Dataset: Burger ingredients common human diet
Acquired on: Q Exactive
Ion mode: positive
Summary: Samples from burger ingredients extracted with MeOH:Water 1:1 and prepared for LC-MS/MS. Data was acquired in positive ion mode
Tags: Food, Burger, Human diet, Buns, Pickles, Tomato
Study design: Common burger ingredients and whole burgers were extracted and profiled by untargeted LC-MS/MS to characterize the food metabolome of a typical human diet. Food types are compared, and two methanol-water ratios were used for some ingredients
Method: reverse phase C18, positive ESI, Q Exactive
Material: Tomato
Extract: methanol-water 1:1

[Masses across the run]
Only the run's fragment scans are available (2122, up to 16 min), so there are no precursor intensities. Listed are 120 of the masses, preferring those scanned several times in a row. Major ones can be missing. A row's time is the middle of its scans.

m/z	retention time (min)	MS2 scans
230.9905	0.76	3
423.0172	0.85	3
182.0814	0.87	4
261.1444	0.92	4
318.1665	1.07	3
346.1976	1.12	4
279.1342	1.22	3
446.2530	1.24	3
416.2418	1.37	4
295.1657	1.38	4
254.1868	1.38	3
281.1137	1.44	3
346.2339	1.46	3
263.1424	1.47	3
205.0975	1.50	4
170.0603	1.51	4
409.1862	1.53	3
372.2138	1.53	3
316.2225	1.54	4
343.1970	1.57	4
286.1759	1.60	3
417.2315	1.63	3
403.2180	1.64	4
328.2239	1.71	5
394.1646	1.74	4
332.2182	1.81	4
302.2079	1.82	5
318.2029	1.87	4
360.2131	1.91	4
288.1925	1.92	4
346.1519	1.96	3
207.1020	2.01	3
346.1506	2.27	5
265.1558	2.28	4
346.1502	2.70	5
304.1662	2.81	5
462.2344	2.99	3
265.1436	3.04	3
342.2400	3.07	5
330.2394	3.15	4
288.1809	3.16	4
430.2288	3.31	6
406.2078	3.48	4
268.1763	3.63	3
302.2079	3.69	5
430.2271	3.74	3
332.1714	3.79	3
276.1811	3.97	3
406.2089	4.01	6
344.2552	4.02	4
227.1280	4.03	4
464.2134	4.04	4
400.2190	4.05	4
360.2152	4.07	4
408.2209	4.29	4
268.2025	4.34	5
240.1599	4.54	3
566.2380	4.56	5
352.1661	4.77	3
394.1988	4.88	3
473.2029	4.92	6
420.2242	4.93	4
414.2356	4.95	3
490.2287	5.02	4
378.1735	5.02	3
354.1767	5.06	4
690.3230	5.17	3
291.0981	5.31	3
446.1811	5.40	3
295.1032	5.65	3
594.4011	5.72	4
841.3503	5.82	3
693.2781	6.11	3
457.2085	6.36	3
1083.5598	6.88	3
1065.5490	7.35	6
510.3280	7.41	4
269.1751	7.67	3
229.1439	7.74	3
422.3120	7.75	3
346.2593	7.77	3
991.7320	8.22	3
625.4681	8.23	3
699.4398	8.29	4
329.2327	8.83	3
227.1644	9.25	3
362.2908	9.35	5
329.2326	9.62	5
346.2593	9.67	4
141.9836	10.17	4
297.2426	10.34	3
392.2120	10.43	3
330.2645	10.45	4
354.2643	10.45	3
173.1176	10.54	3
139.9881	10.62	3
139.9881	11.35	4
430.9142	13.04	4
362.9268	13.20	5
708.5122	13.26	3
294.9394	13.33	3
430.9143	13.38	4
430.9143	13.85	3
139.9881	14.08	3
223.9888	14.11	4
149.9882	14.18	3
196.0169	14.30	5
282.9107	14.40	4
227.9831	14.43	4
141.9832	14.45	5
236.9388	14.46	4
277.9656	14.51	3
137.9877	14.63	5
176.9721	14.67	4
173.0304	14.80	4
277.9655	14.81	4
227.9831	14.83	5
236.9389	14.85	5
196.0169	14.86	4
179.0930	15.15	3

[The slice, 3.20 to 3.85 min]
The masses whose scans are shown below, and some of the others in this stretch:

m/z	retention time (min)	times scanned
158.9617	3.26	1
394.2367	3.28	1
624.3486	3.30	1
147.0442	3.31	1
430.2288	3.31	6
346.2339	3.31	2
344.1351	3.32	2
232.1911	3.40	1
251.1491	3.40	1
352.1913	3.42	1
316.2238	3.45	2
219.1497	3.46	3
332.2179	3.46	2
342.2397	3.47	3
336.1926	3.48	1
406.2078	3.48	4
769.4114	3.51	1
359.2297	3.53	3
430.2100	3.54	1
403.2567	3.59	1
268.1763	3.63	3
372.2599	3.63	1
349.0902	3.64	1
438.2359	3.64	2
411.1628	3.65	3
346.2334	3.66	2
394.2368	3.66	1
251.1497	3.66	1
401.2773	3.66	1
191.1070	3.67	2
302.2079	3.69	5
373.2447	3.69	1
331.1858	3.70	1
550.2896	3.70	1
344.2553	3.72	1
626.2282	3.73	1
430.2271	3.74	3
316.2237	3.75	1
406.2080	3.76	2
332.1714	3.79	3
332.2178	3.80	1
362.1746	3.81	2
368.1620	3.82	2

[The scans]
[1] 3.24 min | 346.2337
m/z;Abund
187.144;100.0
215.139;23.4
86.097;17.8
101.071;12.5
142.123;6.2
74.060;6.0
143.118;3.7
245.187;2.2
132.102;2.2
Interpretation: C16H32N3O5+; most likely C16H31N3O5 as [M+H]+. No structure assigned. Class: Polypeptides.
Ranked candidates for C16H31N3O5 [M+H]+:
- Thr-Ile-Ile, CCC(C)C(NC(=O)C(NC(=O)C(N)C(C)O)C(C)CC)C(=O)O, p=13%
- Thr-Ile-Leu, CCC(C)C(NC(=O)C(N)C(C)O)C(=O)NC(CC(C)C)C(=O)O, p=7%
- Thr-Leu-Ile, CCC(C)C(NC(=O)C(CC(C)C)NC(=O)C(N)C(C)O)C(=O)O, p=5%
- none of these, p=75%

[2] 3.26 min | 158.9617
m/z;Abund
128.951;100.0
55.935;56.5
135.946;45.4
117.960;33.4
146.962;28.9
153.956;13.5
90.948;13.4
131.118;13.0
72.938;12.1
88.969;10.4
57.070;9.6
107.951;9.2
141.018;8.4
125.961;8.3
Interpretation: Likely salt cluster ion.

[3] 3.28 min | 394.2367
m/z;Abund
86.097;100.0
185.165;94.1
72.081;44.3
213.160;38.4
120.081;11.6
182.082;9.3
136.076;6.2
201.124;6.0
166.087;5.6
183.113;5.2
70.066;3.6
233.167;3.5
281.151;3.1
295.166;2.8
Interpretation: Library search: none. No confident formula. Small ions: 166.087 C9H12NO2+, 136.076 C8H10NO+, 120.081 C8H10N+, 86.097 C5H12N+, 72.081 C4H10N+. Often a marker: 86.097 (leucine or isoleucine immonium); isomers are possible.

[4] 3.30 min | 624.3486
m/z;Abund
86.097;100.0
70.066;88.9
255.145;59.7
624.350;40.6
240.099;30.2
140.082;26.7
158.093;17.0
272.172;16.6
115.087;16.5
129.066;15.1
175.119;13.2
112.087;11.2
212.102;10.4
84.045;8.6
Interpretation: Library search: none. No confident formula. Small ions: 158.093 C6H12N3O2+, 140.082 C6H10N3O+, 115.087 C5H11N2O+, 86.097 C5H12N+, 70.066 C4H8N+. Often a marker: 86.097 (leucine or isoleucine immonium), 70.066 (proline immonium); isomers are possible.

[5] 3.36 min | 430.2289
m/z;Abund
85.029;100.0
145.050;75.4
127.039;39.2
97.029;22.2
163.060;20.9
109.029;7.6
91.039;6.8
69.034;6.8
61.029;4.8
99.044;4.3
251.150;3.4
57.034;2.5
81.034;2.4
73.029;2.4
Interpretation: C17H36NO11+; most likely C17H32O11 as [M+NH4]+. No structure assigned. Class: Fatty Acyls.
Ranked candidates for C17H32O11 [M+NH4]+:
- CCCCCOC1OC(CO)C(OC2OC(CO)C(O)C(O)C2O)C(O)C1O, p=7%
- CCCC(C)OC1OC(COC2OC(CO)C(O)C(O)C2O)C(O)C(O)C1O, p=4%
- Isopentyl gentiobioside, CC(C)CCOC1OC(COC2OC(CO)C(O)C(O)C2O)C(O)C(O)C1O, p=3%
- none of these, p=86%

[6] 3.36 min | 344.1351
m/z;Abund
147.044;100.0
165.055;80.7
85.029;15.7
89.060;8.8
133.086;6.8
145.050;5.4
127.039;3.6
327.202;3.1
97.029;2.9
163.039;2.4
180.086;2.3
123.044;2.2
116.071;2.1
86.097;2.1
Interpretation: C15H22NO8+; most likely C15H18O8 as [M+NH4]+. No structure assigned. Class: Organooxygen compounds.

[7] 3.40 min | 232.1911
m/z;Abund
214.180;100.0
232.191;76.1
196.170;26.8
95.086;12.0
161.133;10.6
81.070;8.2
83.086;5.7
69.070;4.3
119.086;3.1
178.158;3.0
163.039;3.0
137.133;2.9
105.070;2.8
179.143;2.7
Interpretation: C12H26NO3+; most likely C12H25NO3 as [M+H]+. No structure assigned.

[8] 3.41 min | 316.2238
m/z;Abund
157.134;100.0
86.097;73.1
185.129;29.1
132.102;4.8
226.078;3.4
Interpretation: C15H30N3O4+; most likely C15H29N3O4 as [M+H]+. No structure assigned.
Ranked candidates for C15H29N3O4 [M+H]+:
- Ala-Ile-Ile, CCC(C)C(NC(=O)C(NC(=O)C(C)N)C(C)CC)C(=O)O, p=8%
- Ala-Ile-Leu, CCC(C)C(NC(=O)C(C)N)C(=O)NC(CC(C)C)C(=O)O, p=6%
- Ala-Leu-Ile, CCC(C)C(NC(=O)C(CC(C)C)NC(=O)C(C)N)C(=O)O, p=5%
- Ala-Leu-Leu, CC(C)CC(NC(=O)C(CC(C)C)NC(=O)C(C)N)C(=O)O, p=3%
- none of these, p=78%

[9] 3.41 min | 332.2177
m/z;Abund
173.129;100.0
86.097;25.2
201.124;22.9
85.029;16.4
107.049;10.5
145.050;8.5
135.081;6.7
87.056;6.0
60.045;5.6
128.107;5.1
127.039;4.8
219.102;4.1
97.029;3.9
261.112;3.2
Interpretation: C15H30N3O5+; most likely C15H29N3O5 as [M+H]+. No structure assigned. Class: Carboxylic acids and derivatives.
Ranked candidates for C15H29N3O5 [M+H]+:
- Ser-Ile-Ile, CCC(C)C(NC(=O)C(NC(=O)C(N)CO)C(C)CC)C(=O)O, p=16%
- Ser-Ile-Leu, CCC(C)C(NC(=O)C(N)CO)C(=O)NC(CC(C)C)C(=O)O, p=10%
- Ser-Leu-Leu, CC(C)CC(NC(=O)C(CC(C)C)NC(=O)C(N)CO)C(=O)O, p=4%
- Ser-Leu-Ile, CCC(C)C(NC(=O)C(CC(C)C)NC(=O)C(N)CO)C(=O)O, p=4%
- none of these, p=66%

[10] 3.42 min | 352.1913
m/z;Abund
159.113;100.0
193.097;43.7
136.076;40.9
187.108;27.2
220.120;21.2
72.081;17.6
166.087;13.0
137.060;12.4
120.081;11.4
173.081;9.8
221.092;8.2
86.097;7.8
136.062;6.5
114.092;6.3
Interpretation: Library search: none. No confident formula. Small ions: 166.087 C9H12NO2+, 159.113 C7H15N2O2+, 136.076 C8H10NO+, 120.081 C8H10N+, 72.081 C4H10N+. Often a marker: 136.076 (tyrosine immonium); isomers are possible.

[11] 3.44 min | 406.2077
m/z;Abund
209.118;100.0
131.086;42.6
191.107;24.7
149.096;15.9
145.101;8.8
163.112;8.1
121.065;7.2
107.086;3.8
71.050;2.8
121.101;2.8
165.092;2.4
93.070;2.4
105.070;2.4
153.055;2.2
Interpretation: Level 3: related to the [M+NH4]+ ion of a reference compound, CC1=C(COC2OC(CO)C(O)C(O)C2O)C(C(CO)C(=O)O)CC1, with +C2H2 (+26.0157 Da). So [M+NH4]+ of C18H28O9. The scaffold is a hypothesis.

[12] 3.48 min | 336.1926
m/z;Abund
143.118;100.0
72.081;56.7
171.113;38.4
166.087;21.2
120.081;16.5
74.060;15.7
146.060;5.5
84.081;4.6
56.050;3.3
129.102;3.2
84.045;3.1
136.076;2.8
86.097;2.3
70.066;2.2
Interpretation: [M+H]+ of C17H25N3O4; a weak lead is Ala-Val-Phe, CC(N)C(=O)NC(C(=O)NC(Cc1ccccc1)C(=O)O)C(C)C or something close to it. Class: Polypeptides.
Ranked candidates for C17H25N3O4 [M+H]+:
- Ala-Val-Phe, CC(N)C(=O)NC(C(=O)NC(Cc1ccccc1)C(=O)O)C(C)C, p=25%
- Val-Ala-Phe, CC(NC(=O)C(N)C(C)C)C(=O)NC(Cc1ccccc1)C(=O)O, p=7%
- none of these, p=68%

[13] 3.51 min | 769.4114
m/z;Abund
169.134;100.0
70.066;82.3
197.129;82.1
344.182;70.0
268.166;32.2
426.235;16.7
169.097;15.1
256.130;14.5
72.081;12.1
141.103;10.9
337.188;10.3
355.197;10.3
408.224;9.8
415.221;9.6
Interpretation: C34H57N8O12+; most likely C34H56N8O12 as [M+H]+. No structure assigned.

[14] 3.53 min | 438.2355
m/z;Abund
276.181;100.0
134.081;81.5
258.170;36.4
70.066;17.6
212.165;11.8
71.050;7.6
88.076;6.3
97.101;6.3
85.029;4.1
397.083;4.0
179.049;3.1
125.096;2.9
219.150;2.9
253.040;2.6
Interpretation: Tentative composition C19H36NO10+.

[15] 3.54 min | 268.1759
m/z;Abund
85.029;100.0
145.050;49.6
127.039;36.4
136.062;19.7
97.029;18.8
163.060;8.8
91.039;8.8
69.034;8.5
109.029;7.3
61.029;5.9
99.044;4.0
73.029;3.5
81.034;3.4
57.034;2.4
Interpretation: C11H26NO6+; most likely C11H22O6 as [M+NH4]+. No structure assigned. Class: Fatty Acyls.
Ranked candidates for C11H22O6 [M+NH4]+:
- pentyl glucoside, CCCCCOC1OC(CO)C(O)C(O)C1O, p=29%
- 2-(hydroxymethyl)-6-(3-methylbutoxy)oxane-3,4,5-triol, CC(C)CCOC1OC(CO)C(O)C(O)C1O, p=14%
- 2-Methylbutyl beta-glucopyranoside, CCC(C)COC1OC(CO)C(O)C(O)C1O, p=7%
- 2-pentanol-2-O-beta-d-glucopyranoside, CCCC(C)OC1OC(CO)C(O)C(O)C1O, p=4%
- none of these, p=46%

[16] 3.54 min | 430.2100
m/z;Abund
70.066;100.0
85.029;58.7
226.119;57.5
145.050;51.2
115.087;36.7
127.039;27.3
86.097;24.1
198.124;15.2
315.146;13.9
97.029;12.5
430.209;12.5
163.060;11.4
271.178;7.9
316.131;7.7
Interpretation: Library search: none. Formula candidates: C21H28N5O5+, score 0.23. Small ions: 145.050 C6H9O4+, 127.039 C6H7O3+, 115.087 C5H11N2O+, 85.029 C4H5O2+, 70.066 C4H8N+. Often a marker: 70.066 (proline immonium); isomers are possible.

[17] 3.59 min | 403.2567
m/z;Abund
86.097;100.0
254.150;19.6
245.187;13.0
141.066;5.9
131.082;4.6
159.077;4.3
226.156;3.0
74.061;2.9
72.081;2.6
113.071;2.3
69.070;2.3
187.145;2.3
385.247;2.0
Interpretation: C18H35N4O6+; most likely C18H34N4O6 as [M+H]+. No structure assigned. Class: Polypeptides.

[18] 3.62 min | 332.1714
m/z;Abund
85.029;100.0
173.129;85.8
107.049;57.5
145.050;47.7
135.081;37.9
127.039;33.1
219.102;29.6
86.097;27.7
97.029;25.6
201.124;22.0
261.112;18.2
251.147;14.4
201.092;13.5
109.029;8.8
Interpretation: The ion is C15H26NO7+.

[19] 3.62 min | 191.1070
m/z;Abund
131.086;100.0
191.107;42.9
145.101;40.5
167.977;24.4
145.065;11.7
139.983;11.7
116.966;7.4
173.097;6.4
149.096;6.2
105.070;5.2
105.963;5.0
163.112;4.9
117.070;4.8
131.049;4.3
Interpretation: The ion is C12H15O2+.

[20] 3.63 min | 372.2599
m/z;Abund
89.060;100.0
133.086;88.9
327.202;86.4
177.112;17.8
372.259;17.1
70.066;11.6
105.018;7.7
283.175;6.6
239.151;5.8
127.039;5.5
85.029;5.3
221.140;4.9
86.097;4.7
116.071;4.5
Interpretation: C16H38NO8+; most likely C16H34O8 as [M+NH4]+. No structure assigned. Class: Organooxygen compounds.
Ranked candidates for C16H34O8 [M+NH4]+:
- CCOCCOCCOCCOCCOCCOCCOCCO, p=20%
- none of these, p=80%

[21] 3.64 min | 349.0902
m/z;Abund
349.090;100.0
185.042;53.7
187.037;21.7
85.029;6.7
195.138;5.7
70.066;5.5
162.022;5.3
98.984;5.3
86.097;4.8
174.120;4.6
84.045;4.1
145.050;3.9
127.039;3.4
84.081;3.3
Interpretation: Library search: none. No confident formula. Precursor loses C6H10O5 to 187.037. Small ions: 127.039 C6H7O3+, 86.097 C5H12N+, 85.029 C4H5O2+, 84.045 C4H6NO+, 70.066 C4H8N+.

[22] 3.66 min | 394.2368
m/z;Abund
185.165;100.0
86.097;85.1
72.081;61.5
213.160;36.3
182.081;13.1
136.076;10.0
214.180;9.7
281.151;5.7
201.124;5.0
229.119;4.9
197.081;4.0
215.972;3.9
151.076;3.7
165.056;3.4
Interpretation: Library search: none. No confident formula. Small ions: 136.076 C8H10NO+, 86.097 C5H12N+, 72.081 C4H10N+. Often a marker: 86.097 (leucine or isoleucine immonium); isomers are possible.

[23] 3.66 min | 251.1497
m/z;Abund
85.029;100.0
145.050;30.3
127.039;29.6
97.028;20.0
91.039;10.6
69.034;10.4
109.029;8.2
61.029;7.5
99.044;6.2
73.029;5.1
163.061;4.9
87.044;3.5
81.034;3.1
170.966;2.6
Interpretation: Elutes with scan 15, and together they fit one molecule, C11H22O6, as [M+NH4]+ there and [M+H]+ here. So this ion is probably C11H23O6+.

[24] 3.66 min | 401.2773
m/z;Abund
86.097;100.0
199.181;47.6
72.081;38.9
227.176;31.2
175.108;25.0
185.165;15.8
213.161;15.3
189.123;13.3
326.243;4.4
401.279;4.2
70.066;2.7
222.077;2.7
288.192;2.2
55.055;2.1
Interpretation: C19H37N4O5+; most likely C19H36N4O5 as [M+H]+. No structure assigned. Class: Polypeptides.

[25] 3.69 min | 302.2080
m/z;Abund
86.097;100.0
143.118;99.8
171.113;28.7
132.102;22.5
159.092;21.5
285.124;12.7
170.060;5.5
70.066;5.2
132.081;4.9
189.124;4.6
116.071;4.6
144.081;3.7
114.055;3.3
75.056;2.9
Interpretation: C14H28N3O4+; most likely C14H27N3O4 as [M+H]+. No structure assigned.
Ranked candidates for C14H27N3O4 [M+H]+:
- CC(C)CC(N)C(=O)NCC(=O)NC(CC(C)C)C(=O)O, p=13%
- Leu-Gly-Ile, CCC(C)C(NC(=O)CNC(=O)C(N)CC(C)C)C(=O)O, p=8%
- Ile-Gly-Leu, CCC(C)C(N)C(=O)NCC(=O)NC(CC(C)C)C(=O)O, p=7%
- Ile-Gly-Ile, CCC(C)C(N)C(=O)NCC(=O)NC(C(=O)O)C(C)CC, p=5%
- none of these, p=67%

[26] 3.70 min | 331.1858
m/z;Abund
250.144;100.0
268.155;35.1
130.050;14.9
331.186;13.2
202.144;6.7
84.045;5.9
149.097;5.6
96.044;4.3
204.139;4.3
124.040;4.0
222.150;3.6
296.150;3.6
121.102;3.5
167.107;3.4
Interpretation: C15H27N2O6+; most likely C15H26N2O6 as [M+H]+. No structure assigned. Class: Carboxylic acids and derivatives.

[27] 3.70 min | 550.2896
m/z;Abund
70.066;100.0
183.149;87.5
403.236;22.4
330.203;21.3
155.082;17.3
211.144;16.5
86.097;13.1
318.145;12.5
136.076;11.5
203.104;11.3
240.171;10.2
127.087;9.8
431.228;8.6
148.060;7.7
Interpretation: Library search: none. Formula candidates: C29H41N3NaO6+, score 0.10. Small ions: 155.082 C7H11N2O2+, 136.076 C8H10NO+, 127.087 C6H11N2O+, 86.097 C5H12N+, 70.066 C4H8N+. Often a marker: 70.066 (proline immonium); isomers are possible.

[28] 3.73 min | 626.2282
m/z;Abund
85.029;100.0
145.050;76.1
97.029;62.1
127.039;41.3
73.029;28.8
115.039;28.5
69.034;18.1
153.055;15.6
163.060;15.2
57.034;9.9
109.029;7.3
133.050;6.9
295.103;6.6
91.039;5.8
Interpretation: C25H40NO17+; most likely C25H36O17 as [M+NH4]+. No structure assigned.

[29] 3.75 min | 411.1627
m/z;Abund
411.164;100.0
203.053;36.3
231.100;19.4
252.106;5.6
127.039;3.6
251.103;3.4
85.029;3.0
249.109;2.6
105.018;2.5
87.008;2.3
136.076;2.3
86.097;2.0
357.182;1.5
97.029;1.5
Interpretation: C18H28NaO9+; most likely C18H28O9 as [M+Na]+. No structure assigned.
Ranked candidates for C18H28O9 [M+Na]+:
- beta-Glucopyranosyl-11-hydroxyjasmonic acid, CC(C=CCC1C(=O)CCC1CC(=O)O)OC1OC(CO)C(O)C(O)C1O, p=10%
- CC=CC(CC1C(=O)CCC1CC(=O)O)OC1OC(CO)C(O)C(O)C1O, p=8%
- none of these, p=82%

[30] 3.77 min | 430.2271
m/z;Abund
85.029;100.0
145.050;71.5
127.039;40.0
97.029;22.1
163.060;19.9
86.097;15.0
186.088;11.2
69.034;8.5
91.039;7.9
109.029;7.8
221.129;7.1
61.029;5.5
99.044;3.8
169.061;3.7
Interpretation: C17H36NO11+; most likely C17H32O11 as [M+NH4]+. No structure assigned.
Ranked candidates for C17H32O11 [M+NH4]+:
- CCCCCOC1OC(CO)C(OC2OC(CO)C(O)C(O)C2O)C(O)C1O, p=6%
- CCCC(C)OC1OC(COC2OC(CO)C(O)C(O)C2O)C(O)C(O)C1O, p=4%
- Isopentyl gentiobioside, CC(C)CCOC1OC(COC2OC(CO)C(O)C(O)C2O)C(O)C(O)C1O, p=3%
- none of these, p=87%

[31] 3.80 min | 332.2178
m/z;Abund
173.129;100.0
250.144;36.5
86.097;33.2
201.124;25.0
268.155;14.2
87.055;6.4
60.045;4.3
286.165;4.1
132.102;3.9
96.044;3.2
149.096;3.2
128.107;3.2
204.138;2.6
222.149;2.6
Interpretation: C15H30N3O5+; most likely C15H29N3O5 as [M+H]+. No structure assigned. Class: Carboxylic acids and derivatives.
Ranked candidates for C15H29N3O5 [M+H]+:
- Ser-Ile-Ile, CCC(C)C(NC(=O)C(NC(=O)C(N)CO)C(C)CC)C(=O)O, p=16%
- Ser-Ile-Leu, CCC(C)C(NC(=O)C(N)CO)C(=O)NC(CC(C)C)C(=O)O, p=10%
- Ser-Leu-Leu, CC(C)CC(NC(=O)C(CC(C)C)NC(=O)C(N)CO)C(=O)O, p=4%
- Ser-Leu-Ile, CCC(C)C(NC(=O)C(CC(C)C)NC(=O)C(N)CO)C(=O)O, p=4%
- none of these, p=66%

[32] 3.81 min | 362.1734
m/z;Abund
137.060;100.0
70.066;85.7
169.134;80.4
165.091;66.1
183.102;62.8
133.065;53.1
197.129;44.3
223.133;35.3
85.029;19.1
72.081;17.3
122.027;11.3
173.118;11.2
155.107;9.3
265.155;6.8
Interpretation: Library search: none. No confident formula. Small ions: 173.118 C9H17O3+, 169.134 C9H17N2O+, 85.029 C4H5O2+, 72.081 C4H10N+, 70.066 C4H8N+. Often a marker: 70.066 (proline immonium); isomers are possible.

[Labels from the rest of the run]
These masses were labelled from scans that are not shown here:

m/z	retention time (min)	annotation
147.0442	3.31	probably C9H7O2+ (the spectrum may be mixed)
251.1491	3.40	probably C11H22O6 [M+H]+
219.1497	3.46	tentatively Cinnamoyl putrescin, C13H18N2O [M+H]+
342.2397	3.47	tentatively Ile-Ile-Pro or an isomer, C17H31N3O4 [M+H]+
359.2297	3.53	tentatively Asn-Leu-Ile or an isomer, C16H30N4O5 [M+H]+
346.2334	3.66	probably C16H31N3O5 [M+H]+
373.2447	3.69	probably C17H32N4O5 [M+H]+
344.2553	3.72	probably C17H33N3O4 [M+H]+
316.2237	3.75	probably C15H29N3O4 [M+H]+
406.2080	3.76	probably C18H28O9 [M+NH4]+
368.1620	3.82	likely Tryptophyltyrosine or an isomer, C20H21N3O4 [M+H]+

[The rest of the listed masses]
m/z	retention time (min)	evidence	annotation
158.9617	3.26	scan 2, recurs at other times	probably a salt cluster ion (perhaps background, or a peak's tail)
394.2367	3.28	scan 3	no label
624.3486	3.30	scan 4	no label
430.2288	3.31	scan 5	probably C17H32O11 [M+NH4]+
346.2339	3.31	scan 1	probably C16H31N3O5 [M+H]+
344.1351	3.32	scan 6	probably C15H18O8 [M+NH4]+
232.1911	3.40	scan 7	probably C12H25NO3 [M+H]+
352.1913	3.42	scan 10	no label
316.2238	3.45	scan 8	probably C15H29N3O4 [M+H]+
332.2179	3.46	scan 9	probably C15H29N3O5 [M+H]+
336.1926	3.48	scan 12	tentatively Ala-Val-Phe or an isomer, C17H25N3O4 [M+H]+
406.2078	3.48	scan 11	probably C18H28O9 [M+NH4]+
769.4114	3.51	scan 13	probably C34H56N8O12 [M+H]+
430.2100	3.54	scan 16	no label
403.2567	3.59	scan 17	probably C18H34N4O6 [M+H]+
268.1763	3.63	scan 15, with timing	probably [M+NH4]+ of the molecule that gives 251.1497 (C11H22O6)
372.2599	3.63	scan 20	probably C16H34O8 [M+NH4]+
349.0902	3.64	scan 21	no label
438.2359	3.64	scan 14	tentatively C19H36NO10+
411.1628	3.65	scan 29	probably C18H28O9 [M+Na]+
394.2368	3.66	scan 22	no label
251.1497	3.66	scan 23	probably C11H22O6 [M+H]+
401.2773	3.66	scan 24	probably C19H36N4O5 [M+H]+
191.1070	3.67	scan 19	C12H15O2+
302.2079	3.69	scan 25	probably C14H27N3O4 [M+H]+
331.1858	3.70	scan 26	probably C15H26N2O6 [M+H]+
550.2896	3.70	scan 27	no label
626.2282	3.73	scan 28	probably C25H36O17 [M+NH4]+
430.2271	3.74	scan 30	probably C17H32O11 [M+NH4]+
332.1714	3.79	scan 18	C15H26NO7+
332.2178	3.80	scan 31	probably C15H29N3O5 [M+H]+
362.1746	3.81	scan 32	no label

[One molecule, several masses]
- At 3.66 min, 2 masses probably come from one molecule, C11H22O6: 251.1497 [M+H]+ and 268.1763 [M+NH4]+.